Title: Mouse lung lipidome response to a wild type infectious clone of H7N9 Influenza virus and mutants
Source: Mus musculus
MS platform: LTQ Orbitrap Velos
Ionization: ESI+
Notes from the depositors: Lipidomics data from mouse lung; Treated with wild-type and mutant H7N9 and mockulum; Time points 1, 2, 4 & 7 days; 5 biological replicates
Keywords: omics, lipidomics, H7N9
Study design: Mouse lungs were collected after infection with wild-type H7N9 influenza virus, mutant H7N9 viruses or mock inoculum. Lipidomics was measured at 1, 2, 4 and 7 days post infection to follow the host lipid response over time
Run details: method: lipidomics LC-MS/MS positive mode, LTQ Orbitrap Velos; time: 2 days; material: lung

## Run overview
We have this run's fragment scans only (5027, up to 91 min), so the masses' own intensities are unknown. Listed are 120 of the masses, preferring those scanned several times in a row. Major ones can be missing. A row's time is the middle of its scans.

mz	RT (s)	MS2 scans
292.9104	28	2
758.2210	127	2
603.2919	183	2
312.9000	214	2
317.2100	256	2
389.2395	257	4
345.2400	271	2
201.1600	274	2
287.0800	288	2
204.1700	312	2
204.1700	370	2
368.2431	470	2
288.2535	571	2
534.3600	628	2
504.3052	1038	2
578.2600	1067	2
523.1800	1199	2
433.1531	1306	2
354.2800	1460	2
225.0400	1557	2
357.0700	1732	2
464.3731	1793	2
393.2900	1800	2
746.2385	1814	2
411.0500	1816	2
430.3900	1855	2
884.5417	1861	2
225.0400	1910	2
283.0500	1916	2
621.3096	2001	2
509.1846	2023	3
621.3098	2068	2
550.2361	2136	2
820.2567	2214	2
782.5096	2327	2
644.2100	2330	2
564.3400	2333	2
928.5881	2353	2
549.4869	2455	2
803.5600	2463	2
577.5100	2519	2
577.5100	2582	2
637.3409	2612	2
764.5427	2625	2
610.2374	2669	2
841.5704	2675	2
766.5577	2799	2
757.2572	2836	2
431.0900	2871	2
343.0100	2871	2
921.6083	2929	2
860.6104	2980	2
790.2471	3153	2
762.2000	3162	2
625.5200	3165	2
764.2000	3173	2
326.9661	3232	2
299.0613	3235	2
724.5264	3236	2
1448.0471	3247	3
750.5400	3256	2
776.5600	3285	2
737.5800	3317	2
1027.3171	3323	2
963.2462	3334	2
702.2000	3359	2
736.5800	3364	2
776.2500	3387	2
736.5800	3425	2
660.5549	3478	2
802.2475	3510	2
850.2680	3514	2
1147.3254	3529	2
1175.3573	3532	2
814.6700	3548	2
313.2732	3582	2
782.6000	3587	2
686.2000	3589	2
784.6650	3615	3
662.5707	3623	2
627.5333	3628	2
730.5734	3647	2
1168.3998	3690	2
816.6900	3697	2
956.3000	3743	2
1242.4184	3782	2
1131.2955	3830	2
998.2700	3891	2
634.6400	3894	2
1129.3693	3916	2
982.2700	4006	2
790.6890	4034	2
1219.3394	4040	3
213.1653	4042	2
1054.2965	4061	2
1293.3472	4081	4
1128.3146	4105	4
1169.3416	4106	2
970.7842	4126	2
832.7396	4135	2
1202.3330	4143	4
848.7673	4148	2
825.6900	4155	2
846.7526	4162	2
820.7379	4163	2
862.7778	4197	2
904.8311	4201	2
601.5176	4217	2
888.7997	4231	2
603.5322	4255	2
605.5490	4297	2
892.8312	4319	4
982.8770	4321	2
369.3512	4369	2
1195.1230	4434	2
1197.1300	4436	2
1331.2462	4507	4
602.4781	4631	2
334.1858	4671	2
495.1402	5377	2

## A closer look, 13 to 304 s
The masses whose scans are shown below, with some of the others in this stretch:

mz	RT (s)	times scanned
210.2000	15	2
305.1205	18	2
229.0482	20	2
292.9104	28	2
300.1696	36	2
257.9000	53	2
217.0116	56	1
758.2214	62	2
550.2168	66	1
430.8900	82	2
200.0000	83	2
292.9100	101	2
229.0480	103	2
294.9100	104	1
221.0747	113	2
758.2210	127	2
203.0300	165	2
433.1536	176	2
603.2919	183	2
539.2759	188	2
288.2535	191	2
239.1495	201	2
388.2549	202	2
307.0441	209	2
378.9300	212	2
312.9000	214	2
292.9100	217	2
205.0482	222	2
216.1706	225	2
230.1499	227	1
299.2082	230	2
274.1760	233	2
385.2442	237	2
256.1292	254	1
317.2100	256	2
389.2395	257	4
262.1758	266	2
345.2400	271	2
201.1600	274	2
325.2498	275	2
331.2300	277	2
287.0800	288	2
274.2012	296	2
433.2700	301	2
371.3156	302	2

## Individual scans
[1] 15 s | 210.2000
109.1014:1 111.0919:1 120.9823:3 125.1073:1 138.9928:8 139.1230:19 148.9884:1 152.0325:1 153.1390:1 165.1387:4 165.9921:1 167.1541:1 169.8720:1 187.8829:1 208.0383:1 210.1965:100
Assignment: Unknown.

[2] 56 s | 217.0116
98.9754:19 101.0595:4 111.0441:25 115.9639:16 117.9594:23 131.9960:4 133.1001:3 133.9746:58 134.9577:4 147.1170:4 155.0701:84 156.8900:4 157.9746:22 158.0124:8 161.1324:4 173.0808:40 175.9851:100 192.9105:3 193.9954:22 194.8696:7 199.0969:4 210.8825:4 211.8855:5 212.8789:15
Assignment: Unassigned.

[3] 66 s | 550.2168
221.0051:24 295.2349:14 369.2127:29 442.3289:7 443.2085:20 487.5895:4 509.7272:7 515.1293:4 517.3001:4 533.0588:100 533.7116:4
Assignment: Reads as siloxane background ion. A better scan would help confirm this. (p = 0.93)

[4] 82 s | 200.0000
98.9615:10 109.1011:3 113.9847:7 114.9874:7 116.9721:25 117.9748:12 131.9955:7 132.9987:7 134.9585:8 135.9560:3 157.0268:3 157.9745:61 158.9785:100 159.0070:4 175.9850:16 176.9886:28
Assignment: Reads as inorganic or metal-containing ion. (p = 0.65)

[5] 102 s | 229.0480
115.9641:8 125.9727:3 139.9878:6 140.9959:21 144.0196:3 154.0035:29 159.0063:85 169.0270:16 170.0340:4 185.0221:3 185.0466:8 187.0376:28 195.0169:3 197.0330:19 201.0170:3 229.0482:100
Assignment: Probably not a sample metabolite as such: nickel adduct ion, NiC8H15N2O2+. (p = 0.63)

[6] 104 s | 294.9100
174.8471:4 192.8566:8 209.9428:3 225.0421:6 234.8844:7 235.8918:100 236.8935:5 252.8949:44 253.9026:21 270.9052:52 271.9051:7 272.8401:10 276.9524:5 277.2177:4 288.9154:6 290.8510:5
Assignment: Reads as inorganic or metal-containing ion. (p = 0.80)

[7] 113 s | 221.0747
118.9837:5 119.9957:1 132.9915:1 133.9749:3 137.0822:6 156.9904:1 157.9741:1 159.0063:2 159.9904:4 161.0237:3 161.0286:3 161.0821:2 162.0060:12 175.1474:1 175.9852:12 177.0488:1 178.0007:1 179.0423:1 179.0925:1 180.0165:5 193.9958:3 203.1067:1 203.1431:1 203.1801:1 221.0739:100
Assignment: Low-mass fragments fit 161.0821 C8H9N4+.

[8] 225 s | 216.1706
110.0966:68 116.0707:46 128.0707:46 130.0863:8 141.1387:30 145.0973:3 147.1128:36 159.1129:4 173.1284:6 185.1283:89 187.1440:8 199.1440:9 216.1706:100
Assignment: Composition C10H22N3O2+; not identified further. (p = 0.97). Class: Carboxylic acids and derivatives.
Annotated peaks:
216.1706 = C10H22N3O2+ (precursor)
199.1440 = C10H19N2O2+
187.1440 = C9H19N2O2+
185.1283 = C9H17N2O2+
173.1284 = C8H17N2O2+
159.1129 = C7H15N2O2+
147.1128 = C6H15N2O2+
141.1387 = C8H17N2+
130.0863 = C6H12NO2+
128.0707 = C6H10NO2+
116.0707 = C5H10NO2+
110.0966 = C7H12N+

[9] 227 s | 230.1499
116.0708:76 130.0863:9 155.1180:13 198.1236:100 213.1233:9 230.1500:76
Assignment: Composition C10H20N3O3+; not identified further. (p = 0.98).
Annotated peaks:
230.1500 = C10H20N3O3+ (precursor)
213.1233 = C10H17N2O3+
198.1236 = C9H16N3O2+
155.1180 = C8H15N2O+
130.0863 = C6H12NO2+
116.0708 = C5H10NO2+

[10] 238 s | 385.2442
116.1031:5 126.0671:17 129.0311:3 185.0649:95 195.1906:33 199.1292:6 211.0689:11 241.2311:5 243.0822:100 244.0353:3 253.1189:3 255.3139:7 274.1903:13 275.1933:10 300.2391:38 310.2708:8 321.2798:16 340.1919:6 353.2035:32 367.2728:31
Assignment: Tentative composition C18H33N4O5+. A better scan would help confirm this. Some main peaks are unassigned, so the spectrum may be mixed.

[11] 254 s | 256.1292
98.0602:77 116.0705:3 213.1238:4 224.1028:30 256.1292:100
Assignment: Neutral losses: CH4O to 224.1028. Formula candidates: C11H18N3O4+, score 0.60. If right, neutral C11H17N3O4, [M+H]+. If C11H18N3O4+: fragment formulas: 224.1028 C10H14N3O3+, 213.1238 C10H17N2O3+, 116.0705 C5H10NO2+, 98.0602 C5H8NO+.

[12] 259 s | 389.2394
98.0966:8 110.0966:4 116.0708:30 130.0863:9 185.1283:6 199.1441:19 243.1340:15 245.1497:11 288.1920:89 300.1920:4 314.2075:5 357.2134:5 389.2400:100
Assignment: Low-mass fragments fit 130.0863 C6H12NO2+, 116.0708 C5H10NO2+, 98.0966 C6H12N+. Formula candidates: C17H33N4O6+, score 0.23.

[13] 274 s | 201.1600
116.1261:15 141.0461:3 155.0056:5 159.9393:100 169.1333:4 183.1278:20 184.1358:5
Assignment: Tentative composition C10H21N2O2+. A better scan would help confirm this. Some main peaks are unassigned, so the spectrum may be mixed.

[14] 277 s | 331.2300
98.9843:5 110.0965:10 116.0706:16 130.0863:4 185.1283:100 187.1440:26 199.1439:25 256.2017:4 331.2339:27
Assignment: Low-mass fragments fit 116.0706 C5H10NO2+, 110.0965 C7H12N+.

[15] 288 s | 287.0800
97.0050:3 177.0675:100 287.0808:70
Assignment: Tentative composition C9H21O6P2+. (p = 0.67).
Annotated peaks:
287.0808 = C9H21O6P2+ (precursor)
177.0675 = C7H14O3P+
Ranked candidates for C9H20O6P2 [M+H]+:
CCC1(COP(C)(=O)OC)COP(C)(=O)OC1 47%
something else 53%

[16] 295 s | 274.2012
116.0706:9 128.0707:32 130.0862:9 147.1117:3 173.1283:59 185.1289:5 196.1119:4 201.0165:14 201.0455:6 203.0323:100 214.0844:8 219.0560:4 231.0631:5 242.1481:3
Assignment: Low-mass fragments fit 130.0862 C6H12NO2+, 128.0707 C6H10NO2+, 116.0706 C5H10NO2+.

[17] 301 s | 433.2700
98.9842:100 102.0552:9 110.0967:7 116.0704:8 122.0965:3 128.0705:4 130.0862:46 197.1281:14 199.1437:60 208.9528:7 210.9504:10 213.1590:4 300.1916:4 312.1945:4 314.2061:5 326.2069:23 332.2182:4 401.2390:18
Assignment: Low-mass fragments fit 130.0862 C6H12NO2+, 116.0704 C5H10NO2+, 110.0967 C7H12N+, 102.0552 C4H8NO2+.

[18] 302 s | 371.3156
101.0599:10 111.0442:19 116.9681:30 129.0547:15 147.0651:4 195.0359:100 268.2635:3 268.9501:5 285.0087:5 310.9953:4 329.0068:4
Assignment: Composition C22H43O4+; not identified further. Some main peaks are unassigned, so the spectrum may be mixed.

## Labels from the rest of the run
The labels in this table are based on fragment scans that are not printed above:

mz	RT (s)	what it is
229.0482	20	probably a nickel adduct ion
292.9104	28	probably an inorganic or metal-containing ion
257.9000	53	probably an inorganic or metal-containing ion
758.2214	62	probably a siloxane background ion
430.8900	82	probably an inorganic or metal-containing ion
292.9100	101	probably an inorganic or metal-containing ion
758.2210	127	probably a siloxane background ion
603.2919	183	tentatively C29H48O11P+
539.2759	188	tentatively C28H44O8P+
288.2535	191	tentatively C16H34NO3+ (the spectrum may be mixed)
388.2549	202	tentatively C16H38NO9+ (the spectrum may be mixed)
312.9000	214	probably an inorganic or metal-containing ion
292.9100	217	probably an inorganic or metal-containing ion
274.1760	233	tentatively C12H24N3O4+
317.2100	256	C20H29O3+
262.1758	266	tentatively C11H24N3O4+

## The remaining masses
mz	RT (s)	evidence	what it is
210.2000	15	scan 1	no label
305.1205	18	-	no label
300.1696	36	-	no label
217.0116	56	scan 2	no label
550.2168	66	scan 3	probably a siloxane background ion
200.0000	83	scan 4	probably an inorganic or metal-containing ion
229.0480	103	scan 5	probably a nickel adduct ion
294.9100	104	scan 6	probably an inorganic or metal-containing ion
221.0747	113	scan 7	no label
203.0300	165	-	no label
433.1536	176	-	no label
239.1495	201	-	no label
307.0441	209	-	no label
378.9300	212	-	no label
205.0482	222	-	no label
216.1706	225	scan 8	C10H22N3O2+
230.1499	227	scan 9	C10H20N3O3+
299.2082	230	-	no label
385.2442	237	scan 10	tentatively C18H33N4O5+ (the spectrum may be mixed)
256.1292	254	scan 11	no label
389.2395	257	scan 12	no label
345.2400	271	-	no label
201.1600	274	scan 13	tentatively C10H21N2O2+ (the spectrum may be mixed)
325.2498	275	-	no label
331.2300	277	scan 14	no label
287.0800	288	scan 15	tentatively C9H21O6P2+
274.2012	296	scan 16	no label
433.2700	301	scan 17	no label
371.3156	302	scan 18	probably C22H43O4+ (the spectrum may be mixed)